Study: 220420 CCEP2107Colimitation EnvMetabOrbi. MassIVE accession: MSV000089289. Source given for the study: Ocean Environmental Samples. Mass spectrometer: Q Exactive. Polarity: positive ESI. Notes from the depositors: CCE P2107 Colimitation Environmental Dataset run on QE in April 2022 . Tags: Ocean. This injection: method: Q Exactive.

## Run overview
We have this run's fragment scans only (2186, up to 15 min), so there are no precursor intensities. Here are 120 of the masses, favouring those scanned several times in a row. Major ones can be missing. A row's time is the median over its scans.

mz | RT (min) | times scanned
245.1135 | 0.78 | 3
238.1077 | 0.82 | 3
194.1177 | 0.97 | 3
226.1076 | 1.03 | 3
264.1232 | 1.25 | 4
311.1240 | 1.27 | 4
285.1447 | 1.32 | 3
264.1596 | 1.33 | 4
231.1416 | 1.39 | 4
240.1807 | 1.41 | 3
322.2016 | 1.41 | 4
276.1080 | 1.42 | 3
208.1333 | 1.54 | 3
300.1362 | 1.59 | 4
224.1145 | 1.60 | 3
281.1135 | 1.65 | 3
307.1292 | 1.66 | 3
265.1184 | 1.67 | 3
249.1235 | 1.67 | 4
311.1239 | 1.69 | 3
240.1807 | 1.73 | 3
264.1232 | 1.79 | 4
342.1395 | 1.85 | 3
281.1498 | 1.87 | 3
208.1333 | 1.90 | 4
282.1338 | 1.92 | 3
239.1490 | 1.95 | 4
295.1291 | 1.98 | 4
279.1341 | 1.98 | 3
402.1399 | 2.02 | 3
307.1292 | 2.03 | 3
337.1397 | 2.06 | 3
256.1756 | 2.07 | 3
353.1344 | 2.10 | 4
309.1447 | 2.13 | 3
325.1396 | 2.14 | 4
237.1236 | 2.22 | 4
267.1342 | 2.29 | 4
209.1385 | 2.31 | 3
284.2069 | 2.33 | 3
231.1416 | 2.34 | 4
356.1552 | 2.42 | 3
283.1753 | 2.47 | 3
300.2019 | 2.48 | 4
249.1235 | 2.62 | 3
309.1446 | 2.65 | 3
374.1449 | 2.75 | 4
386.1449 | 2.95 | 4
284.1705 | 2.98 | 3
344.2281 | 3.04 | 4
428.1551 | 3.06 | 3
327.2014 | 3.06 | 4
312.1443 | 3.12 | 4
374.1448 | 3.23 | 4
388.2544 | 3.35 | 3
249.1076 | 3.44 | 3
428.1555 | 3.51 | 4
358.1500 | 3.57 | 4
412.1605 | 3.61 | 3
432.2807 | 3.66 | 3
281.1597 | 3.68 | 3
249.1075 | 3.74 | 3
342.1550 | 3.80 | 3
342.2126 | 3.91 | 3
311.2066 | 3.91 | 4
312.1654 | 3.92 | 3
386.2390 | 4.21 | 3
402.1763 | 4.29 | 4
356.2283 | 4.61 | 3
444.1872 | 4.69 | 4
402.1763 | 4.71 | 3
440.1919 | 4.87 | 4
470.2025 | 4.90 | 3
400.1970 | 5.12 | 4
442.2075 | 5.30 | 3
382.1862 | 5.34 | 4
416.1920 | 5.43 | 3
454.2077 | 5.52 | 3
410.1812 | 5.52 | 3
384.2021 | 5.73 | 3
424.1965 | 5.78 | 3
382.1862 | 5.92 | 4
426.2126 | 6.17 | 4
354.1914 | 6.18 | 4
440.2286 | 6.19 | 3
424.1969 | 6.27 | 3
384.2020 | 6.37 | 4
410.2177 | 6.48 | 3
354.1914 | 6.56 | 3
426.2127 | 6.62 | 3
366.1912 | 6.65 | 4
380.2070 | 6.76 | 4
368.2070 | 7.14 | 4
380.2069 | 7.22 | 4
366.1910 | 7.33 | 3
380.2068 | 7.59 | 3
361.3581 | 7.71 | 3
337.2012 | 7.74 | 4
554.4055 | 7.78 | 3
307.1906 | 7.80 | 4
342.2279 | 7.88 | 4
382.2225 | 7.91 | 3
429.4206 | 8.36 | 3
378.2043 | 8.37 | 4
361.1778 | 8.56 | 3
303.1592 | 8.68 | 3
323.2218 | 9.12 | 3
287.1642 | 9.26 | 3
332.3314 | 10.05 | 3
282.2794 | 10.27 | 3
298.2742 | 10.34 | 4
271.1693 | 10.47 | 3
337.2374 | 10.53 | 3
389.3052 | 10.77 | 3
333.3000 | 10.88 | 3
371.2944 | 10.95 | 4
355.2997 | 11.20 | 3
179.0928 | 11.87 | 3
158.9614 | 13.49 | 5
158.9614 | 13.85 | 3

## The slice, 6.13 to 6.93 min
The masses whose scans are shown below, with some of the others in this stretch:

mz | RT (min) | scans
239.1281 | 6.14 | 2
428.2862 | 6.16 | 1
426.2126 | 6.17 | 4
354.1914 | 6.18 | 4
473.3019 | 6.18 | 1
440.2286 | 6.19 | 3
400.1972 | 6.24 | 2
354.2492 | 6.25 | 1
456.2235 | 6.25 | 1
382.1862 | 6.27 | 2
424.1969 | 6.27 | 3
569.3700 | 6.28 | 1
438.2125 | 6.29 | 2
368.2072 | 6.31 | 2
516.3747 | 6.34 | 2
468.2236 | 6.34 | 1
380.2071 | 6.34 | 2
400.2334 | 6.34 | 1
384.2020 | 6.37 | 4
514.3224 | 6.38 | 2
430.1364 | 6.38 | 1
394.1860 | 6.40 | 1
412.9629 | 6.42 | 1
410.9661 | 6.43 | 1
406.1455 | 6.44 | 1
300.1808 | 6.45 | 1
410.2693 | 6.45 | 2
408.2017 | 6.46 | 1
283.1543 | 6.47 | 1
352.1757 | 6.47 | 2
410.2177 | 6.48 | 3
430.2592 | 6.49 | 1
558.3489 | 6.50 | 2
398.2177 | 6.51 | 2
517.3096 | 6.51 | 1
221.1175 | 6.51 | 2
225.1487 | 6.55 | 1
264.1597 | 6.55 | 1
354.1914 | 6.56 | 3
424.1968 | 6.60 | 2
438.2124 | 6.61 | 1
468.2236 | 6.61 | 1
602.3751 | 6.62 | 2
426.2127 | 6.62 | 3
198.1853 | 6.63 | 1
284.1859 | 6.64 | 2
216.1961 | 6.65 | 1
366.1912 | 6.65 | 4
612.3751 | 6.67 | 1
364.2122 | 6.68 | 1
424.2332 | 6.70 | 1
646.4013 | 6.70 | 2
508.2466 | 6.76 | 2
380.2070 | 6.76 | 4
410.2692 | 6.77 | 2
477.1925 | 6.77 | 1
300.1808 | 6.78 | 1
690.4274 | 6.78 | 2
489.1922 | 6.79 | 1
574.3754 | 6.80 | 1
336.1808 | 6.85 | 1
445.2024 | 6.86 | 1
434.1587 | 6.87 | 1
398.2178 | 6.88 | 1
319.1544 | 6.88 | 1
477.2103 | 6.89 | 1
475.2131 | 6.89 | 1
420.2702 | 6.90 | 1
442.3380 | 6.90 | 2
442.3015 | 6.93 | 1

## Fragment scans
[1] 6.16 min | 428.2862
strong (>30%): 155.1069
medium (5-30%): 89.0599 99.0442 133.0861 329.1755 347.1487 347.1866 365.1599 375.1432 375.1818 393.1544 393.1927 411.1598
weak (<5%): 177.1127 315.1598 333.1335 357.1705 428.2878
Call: Likely formula C19H38O9 ([M+NH4]+, ion C19H42NO9+). (p = 0.89).
Peak formulas, by exact mass:
428.2878 precursor
155.1069 C9H15O2+
133.0861 C6H13O3+
99.0442 C5H7O2+
89.0599 C4H9O2+

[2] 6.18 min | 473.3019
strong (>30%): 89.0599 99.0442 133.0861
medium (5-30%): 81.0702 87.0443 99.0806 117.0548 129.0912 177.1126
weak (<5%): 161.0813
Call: Ranked ion formulas (unconfirmed): C25H46O6P+, score 0.09. Low-mass fragments fit 133.0861 C6H13O3+, 129.0912 C7H13O2+, 117.0548 C5H9O3+, 99.0806 C6H11O+, 99.0442 C5H7O2+, 89.0599 C4H9O2+, 87.0443 C4H7O2+, 81.0702 C6H9+. Often a marker: 133.0861 (polyethylene glycol unit), 89.0599 (polyethylene glycol unit); isomers are possible.

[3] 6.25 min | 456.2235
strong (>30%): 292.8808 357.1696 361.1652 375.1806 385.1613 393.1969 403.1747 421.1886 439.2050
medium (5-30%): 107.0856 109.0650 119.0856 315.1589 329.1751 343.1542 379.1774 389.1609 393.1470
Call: Likely formula C22H30O9 ([M+NH4]+, ion C22H34NO9+). (p = 0.95).
Peak formulas, by exact mass:
403.1747 C22H27O7+ (loss of 2 H2O + NH3)
389.1609 C21H25O7+
375.1806 C21H27O6+
361.1652 C20H25O6+
357.1696 C21H25O5+
343.1542 C20H23O5+
329.1751 C20H25O4+
315.1589 C19H23O4+
119.0856 C9H11+
109.0650 C7H9O+
107.0856 C8H11+

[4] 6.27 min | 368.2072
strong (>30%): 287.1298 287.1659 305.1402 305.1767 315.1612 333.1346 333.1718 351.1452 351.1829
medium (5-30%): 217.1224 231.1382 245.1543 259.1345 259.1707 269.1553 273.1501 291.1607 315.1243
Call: Ion formula C19H30NO6+; adduct and structure open. A better scan would help confirm this.

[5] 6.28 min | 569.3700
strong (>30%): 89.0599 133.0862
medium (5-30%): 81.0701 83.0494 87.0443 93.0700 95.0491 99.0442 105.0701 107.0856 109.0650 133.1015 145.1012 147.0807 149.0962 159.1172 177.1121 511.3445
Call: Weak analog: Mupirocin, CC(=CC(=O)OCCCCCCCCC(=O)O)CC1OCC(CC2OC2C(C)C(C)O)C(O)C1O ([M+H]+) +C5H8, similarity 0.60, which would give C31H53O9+. Ranked ion formulas (unconfirmed): C31H53O9+, score 0.32. Low-mass fragments fit 159.1172 C12H15+, 149.0962 C10H13O+, 133.1015 C10H13+, 133.0862 C6H13O3+, 109.0650 C7H9O+, 107.0856 C8H11+, 105.0701 C8H9+, 99.0442 C5H7O2+, 95.0491 C6H7O+, 93.0700 C7H9+, 89.0599 C4H9O2+, 87.0443 C4H7O2+, 83.0494 C5H7O+, 81.0701 C6H9+. Often a marker: 133.0862 (polyethylene glycol unit), 89.0599 (polyethylene glycol unit); isomers are possible.

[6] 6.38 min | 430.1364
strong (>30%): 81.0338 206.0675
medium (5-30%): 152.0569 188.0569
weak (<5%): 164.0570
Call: Low-mass fragments fit 81.0338 C5H5O+.

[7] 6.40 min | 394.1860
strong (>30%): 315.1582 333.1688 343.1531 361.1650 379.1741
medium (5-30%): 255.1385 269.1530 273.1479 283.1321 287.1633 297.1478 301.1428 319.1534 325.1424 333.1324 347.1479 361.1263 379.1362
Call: Best ion formula, uncertain: C20H28NO7+.

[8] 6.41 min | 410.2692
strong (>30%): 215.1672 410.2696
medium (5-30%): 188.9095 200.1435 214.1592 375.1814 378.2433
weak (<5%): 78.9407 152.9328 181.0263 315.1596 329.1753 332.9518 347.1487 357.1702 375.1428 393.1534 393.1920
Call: Tentatively COC(=O)C=C1CCC2C3CC=C4C=C(N5CCCC5)CCC4(C)C3C(=O)CC12C or a related isomer (C26H35NO3, [M+H]+). (p = 0.50).
Peak formulas, by exact mass:
410.2696 precursor
378.2433 C25H32NO2+ (loss of CH4O)
215.1672 C15H21N+•
214.1592 C15H20N+ (loss of C11H16O3)
200.1435 C14H18N+
Chance of each structure for C26H35NO3 [M+H]+:
COC(=O)C=C1CCC2C3CC=C4C=C(N5CCCC5)CCC4(C)C3C(=O)CC12C, p=0.16
not listed, p=0.84

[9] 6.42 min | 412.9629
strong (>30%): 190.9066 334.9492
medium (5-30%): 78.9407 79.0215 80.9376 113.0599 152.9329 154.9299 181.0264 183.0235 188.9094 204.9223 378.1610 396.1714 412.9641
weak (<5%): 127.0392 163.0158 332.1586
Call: Likely inorganic or metal-containing ion. A better scan would help confirm this. (p = 0.78)

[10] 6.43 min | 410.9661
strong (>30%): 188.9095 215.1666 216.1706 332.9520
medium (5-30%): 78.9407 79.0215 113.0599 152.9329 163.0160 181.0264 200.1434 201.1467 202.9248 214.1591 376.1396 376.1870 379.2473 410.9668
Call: Likely inorganic or metal-containing ion. A better scan would help confirm this. (p = 0.78)

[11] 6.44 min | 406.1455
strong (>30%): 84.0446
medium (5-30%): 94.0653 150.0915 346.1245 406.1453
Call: Ranked ion formulas (unconfirmed): C15H24N3O10+, score 0.33. Low-mass fragments fit 150.0915 C9H12NO+, 94.0653 C6H8N+, 84.0446 C4H6NO+. Often a marker: 84.0446 (glutamate or glutamine fragment); isomers are possible.

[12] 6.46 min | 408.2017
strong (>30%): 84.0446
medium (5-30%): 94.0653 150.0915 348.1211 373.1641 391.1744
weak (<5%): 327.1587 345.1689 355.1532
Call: Best ion formula, uncertain: C21H30NO7+. (p = 0.89).
Peak formulas, by exact mass:
391.1744 C21H27O7+ (loss of NH3)
373.1641 C21H25O6+ (loss of H2O + NH3)
327.1587 C20H23O4+
150.0915 C9H12NO+

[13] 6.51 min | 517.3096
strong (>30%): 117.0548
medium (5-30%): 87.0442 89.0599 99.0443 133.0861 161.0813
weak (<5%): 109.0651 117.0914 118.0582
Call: Low-mass fragments fit 161.0813 C7H13O4+, 133.0861 C6H13O3+, 117.0548 C5H9O3+, 99.0443 C5H7O2+, 89.0599 C4H9O2+, 87.0442 C4H7O2+. Often a marker: 133.0861 (polyethylene glycol unit), 89.0599 (polyethylene glycol unit); isomers are possible.

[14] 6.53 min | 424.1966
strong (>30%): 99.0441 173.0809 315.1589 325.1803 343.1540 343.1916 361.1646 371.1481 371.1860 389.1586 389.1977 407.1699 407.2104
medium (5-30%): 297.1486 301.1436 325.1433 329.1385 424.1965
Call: Likely formula C21H26O8 ([M+NH4]+, ion C21H30NO8+). (p = 0.92).
Peak formulas, by exact mass:
424.1965 precursor
407.1699 C21H27O8+ (loss of NH3)
361.1646 C20H25O6+ (loss of CH5NO2)
343.1540 C20H23O5+
329.1385 C19H21O5+
325.1433 C20H21O4+
315.1589 C19H23O4+ (loss of C2H7NO4)
301.1436 C18H21O4+ (loss of C3H9NO4)
297.1486 C19H21O3+
173.0809 C8H13O4+
99.0441 C5H7O2+

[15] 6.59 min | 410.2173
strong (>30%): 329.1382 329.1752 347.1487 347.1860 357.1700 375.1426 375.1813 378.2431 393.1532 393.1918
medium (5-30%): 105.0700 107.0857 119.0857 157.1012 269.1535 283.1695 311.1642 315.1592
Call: Neutral losses: NH3 to 393.1918, H2O + NH3 to 375.1813. Low-mass fragments fit 157.1012 C12H13+, 119.0857 C9H11+, 107.0857 C8H11+, 105.0700 C8H9+.

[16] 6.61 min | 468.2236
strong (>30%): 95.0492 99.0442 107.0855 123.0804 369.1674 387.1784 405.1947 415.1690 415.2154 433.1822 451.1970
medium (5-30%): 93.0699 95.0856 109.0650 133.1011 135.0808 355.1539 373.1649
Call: Ion formula C23H34NO9+; adduct and structure open. (p = 1.00).
Peak formulas, by exact mass:
451.1970 C23H31O9+ (loss of NH3)
373.1649 C21H25O6+
355.1539 C21H23O5+
135.0808 C9H11O+
133.1011 C10H13+
123.0804 C8H11O+
109.0650 C7H9O+
107.0855 C8H11+
99.0442 C5H7O2+
95.0856 C7H11+
95.0492 C6H7O+
93.0699 C7H9+

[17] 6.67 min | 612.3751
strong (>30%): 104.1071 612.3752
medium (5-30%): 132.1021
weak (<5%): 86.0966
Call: Best ion formula, uncertain: C32H54NO10+. This spectrum alone may not be enough to confirm it. (p = 0.70)

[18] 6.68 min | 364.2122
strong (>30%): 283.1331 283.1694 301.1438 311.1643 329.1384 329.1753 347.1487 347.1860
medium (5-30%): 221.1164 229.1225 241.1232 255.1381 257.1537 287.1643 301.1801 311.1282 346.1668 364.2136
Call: Likely formula C20H26O5 ([M+NH4]+, ion C20H30NO5+). (p = 0.96).
Peak formulas, by exact mass:
364.2136 precursor
347.1860 C20H27O5+ (loss of NH3)
329.1753 C20H25O4+ (loss of H2O + NH3)
311.1643 C20H23O3+ (loss of 2 H2O + NH3)
301.1801 C19H25O3+ (loss of CH5NO2)
301.1438 C18H21O4+
287.1643 C18H23O3+ (loss of C2H7NO2)
283.1694 C19H23O2+
283.1331 C18H19O3+
257.1537 C17H21O2+ (loss of C3H9NO3)
255.1381 C17H19O2+
229.1225 C15H17O2+ (loss of C5H13NO3)

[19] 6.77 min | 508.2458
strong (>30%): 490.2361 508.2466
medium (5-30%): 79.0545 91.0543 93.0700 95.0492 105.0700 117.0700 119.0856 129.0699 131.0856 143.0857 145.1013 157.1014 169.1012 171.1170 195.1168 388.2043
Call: Ranked ion formulas (unconfirmed): C26H39NO7P+, score 0.76; C31H35NNaO4+, score 0.11. Top candidate: [M+H]+ of C26H38NO7P. Under C26H39NO7P+: fragments: 490.2361 C26H37NO6P+, 388.2043 C22H31NO3P+, 195.1168 C15H15+, 171.1170 C13H15+, 169.1012 C13H13+, 157.1014 C12H13+, 143.0857 C11H11+, 131.0856 C10H11+, 129.0699 C10H9+, 119.0856 C9H11+, 117.0700 C9H9+, 105.0700 C8H9+, 95.0492 C6H7O+, 93.0700 C7H9+, 91.0543 C7H7+, 79.0545 C6H7+. Neutral losses: H2O to 490.2361.

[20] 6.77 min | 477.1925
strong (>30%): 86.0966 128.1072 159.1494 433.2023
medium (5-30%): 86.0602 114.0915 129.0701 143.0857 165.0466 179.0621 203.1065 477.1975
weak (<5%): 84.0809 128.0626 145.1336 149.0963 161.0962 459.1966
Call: Ranked ion formulas (unconfirmed): C29H25N4O3+, score 0.28. Neutral losses: CO2 to 433.2023. Low-mass fragments fit 159.1494 C8H19N2O+, 143.0857 C11H11+, 129.0701 C10H9+, 128.1072 C7H14NO+, 114.0915 C6H12NO+, 86.0966 C5H12N+, 86.0602 C4H8NO+. Often a marker: 86.0966 (leucine or isoleucine immonium); isomers are possible.

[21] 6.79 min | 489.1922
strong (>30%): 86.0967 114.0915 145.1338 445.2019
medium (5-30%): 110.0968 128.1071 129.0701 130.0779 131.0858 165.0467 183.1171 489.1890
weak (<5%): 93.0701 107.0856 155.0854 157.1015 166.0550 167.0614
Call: Neutral losses: CO2 to 445.2019. Low-mass fragments fit 145.1338 C7H17N2O+, 131.0858 C10H11+, 129.0701 C10H9+, 128.1071 C7H14NO+, 114.0915 C6H12NO+, 110.0968 C7H12N+, 86.0967 C5H12N+. Often a marker: 86.0967 (leucine or isoleucine immonium); isomers are possible.

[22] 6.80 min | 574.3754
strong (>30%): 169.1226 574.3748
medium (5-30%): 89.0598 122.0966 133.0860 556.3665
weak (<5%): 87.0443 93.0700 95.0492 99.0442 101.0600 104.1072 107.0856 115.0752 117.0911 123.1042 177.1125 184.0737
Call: Best ion formula, uncertain: C33H52NO7+. A better scan would help confirm this. (p = 0.76).
Peak formulas, by exact mass:
574.3748 precursor
169.1226 C10H17O2+
122.0966 C8H12N+
117.0911 C6H13O2+
115.0752 C6H11O2+
107.0856 C8H11+
104.1072 C5H14NO+
101.0600 C5H9O2+
99.0442 C5H7O2+
95.0492 C6H7O+
93.0700 C7H9+
87.0443 C4H7O2+

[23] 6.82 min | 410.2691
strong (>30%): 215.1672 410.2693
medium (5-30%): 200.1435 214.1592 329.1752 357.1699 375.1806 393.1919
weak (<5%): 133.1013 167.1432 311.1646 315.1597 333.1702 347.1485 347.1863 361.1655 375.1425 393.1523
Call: Tentatively COC(=O)C=C1CCC2C3CC=C4C=C(N5CCCC5)CCC4(C)C3C(=O)CC12C or a related isomer (C26H35NO3, [M+H]+). (p = 0.50).
Peak formulas, by exact mass:
410.2693 precursor
311.1646 C20H23O3+ (loss of C6H13N)
215.1672 C15H21N+•
214.1592 C15H20N+ (loss of C11H16O3)
200.1435 C14H18N+
167.1432 C11H19O+
133.1013 C10H13+
Chance of each structure for C26H35NO3 [M+H]+:
COC(=O)C=C1CCC2C3CC=C4C=C(N5CCCC5)CCC4(C)C3C(=O)CC12C, p=0.16
not listed, p=0.84

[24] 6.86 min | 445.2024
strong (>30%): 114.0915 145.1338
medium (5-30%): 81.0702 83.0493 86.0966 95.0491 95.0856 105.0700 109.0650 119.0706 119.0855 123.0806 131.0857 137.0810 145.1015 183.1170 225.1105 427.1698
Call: Ranked ion formulas (unconfirmed): C16H33N2O12+, score 0.11. Low-mass fragments fit 145.1338 C7H17N2O+, 137.0810 C5H13O4+, 131.0857 C10H11+, 123.0806 C8H11O+, 119.0855 C9H11+, 119.0706 C5H11O3+, 114.0915 C6H12NO+, 109.0650 C7H9O+, 105.0700 C8H9+, 95.0856 C7H11+, 95.0491 C6H7O+, 86.0966 C5H12N+, 83.0493 C5H7O+, 81.0702 C6H9+. Often a marker: 86.0966 (leucine or isoleucine immonium); isomers are possible.

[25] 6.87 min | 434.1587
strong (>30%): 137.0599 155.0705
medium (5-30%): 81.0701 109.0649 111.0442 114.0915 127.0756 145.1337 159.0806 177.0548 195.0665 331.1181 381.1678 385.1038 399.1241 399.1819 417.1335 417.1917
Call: Likely formula C19H25ClO8 ([M+NH4]+, ion C19H29ClNO8+). (p = 0.88).
Peak formulas, by exact mass:
177.0548 C10H9O3+
159.0806 C11H11O+
155.0705 C8H11O3+
137.0599 C8H9O2+
127.0756 C7H11O2+
111.0442 C6H7O2+
109.0649 C7H9O+
81.0701 C6H9+

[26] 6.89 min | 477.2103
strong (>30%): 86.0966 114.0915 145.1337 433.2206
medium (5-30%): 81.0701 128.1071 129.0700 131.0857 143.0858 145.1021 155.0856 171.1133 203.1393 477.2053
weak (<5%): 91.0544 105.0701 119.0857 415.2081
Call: Neutral losses: CO2 to 433.2206. Low-mass fragments fit 171.1133 C8H15N2O2+, 155.0856 C12H11+, 145.1337 C7H17N2O+, 143.0858 C11H11+, 131.0857 C10H11+, 129.0700 C10H9+, 128.1071 C7H14NO+, 114.0915 C6H12NO+, 86.0966 C5H12N+, 81.0701 C6H9+. Often a marker: 86.0966 (leucine or isoleucine immonium); isomers are possible.

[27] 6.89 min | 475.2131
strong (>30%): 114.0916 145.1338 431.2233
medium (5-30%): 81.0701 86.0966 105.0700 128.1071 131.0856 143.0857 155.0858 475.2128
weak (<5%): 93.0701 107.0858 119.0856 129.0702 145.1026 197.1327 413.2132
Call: Ranked ion formulas (unconfirmed): C17H35N2O13+, score 0.31. Neutral losses: CO2 to 431.2233. Low-mass fragments fit 155.0858 C12H11+, 145.1338 C7H17N2O+, 143.0857 C11H11+, 131.0856 C10H11+, 128.1071 C7H14NO+, 114.0916 C6H12NO+, 105.0700 C8H9+, 86.0966 C5H12N+, 81.0701 C6H9+. Often a marker: 86.0966 (leucine or isoleucine immonium); isomers are possible.

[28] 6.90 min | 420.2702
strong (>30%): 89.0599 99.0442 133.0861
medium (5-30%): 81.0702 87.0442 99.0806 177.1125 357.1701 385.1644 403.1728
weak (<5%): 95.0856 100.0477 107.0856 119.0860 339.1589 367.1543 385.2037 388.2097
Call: Low-mass fragments fit 133.0861 C6H13O3+, 99.0806 C6H11O+, 99.0442 C5H7O2+, 89.0599 C4H9O2+, 87.0442 C4H7O2+, 81.0702 C6H9+. Often a marker: 133.0861 (polyethylene glycol unit), 89.0599 (polyethylene glycol unit); isomers are possible.

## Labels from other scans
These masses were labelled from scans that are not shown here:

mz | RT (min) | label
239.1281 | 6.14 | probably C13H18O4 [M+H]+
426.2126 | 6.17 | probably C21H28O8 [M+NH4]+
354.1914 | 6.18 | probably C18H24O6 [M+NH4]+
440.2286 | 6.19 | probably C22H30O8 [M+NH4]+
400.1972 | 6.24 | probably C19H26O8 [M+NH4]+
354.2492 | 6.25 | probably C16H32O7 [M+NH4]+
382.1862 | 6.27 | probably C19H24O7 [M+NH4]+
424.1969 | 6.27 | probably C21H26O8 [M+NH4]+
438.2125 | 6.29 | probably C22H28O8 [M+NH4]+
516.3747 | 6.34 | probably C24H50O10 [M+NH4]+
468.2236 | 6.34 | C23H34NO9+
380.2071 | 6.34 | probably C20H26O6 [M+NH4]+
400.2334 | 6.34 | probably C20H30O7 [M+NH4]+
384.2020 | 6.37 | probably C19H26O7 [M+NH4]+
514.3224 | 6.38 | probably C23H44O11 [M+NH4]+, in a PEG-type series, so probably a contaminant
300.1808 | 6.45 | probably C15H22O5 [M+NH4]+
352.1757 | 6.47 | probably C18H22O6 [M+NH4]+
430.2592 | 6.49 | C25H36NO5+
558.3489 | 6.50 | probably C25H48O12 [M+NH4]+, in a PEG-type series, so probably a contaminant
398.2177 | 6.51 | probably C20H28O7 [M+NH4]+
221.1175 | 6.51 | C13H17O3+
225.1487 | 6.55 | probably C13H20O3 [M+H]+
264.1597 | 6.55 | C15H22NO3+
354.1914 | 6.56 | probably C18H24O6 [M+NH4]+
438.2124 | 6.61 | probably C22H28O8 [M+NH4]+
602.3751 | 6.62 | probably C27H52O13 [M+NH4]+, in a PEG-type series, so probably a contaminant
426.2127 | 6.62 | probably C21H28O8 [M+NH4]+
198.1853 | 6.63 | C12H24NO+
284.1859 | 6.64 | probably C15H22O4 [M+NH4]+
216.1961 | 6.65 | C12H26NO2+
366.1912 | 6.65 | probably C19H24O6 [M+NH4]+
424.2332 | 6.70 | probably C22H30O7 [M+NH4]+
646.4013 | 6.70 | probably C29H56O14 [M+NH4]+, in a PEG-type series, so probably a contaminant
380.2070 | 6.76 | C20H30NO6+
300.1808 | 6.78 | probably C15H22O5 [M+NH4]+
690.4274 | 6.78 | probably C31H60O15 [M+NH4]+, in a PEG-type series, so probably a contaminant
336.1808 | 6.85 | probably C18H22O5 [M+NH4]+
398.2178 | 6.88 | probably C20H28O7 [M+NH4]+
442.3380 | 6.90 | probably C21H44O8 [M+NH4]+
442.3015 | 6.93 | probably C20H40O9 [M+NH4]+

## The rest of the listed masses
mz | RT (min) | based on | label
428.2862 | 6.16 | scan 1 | probably C19H38O9 [M+NH4]+
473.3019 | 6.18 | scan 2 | unassigned
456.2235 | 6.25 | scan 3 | probably C22H30O9 [M+NH4]+
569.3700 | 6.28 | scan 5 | unassigned
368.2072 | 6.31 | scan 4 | probably C19H30NO6+
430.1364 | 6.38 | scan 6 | unassigned
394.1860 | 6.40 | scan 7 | tentatively C20H28NO7+
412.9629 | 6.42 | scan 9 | probably an inorganic or metal-containing ion
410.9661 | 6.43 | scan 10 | probably an inorganic or metal-containing ion
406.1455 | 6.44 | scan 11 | unassigned
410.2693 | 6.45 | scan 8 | tentatively COC(=O)C=C1CCC2C3CC=C4C=C(N5CCCC5)CCC4(C)C3C(=O)CC12C or an isomer, C26H35NO3 [M+H]+
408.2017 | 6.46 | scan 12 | tentatively C21H30NO7+
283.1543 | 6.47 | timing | probably [M+H]+ of the molecule that gives 300.1808 (C15H22O5)
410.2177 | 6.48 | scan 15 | unassigned
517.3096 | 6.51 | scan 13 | unassigned
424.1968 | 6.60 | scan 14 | probably C21H26O8 [M+NH4]+
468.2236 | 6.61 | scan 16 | C23H34NO9+
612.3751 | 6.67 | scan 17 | tentatively C32H54NO10+
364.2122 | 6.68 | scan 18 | probably C20H26O5 [M+NH4]+
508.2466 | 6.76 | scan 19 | unassigned
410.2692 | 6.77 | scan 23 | tentatively COC(=O)C=C1CCC2C3CC=C4C=C(N5CCCC5)CCC4(C)C3C(=O)CC12C or an isomer, C26H35NO3 [M+H]+
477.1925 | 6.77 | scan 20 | unassigned
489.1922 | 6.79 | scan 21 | unassigned
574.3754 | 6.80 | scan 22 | tentatively C33H52NO7+
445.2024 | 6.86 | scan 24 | unassigned
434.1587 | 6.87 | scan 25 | probably C19H25ClO8 [M+NH4]+
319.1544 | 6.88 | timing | probably [M+H]+ of the molecule that gives 336.1808 (C18H22O5)
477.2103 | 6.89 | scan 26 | unassigned
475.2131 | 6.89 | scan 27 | unassigned
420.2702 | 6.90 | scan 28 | unassigned

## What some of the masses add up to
- At 6.45 min, 2 masses probably come from one molecule, C15H22O5: 300.1808 [M+NH4]+ and 283.1543 [M+H]+.
- At 6.85 min, 2 masses probably come from one molecule, C18H22O5: 336.1808 [M+NH4]+ and 319.1544 [M+H]+.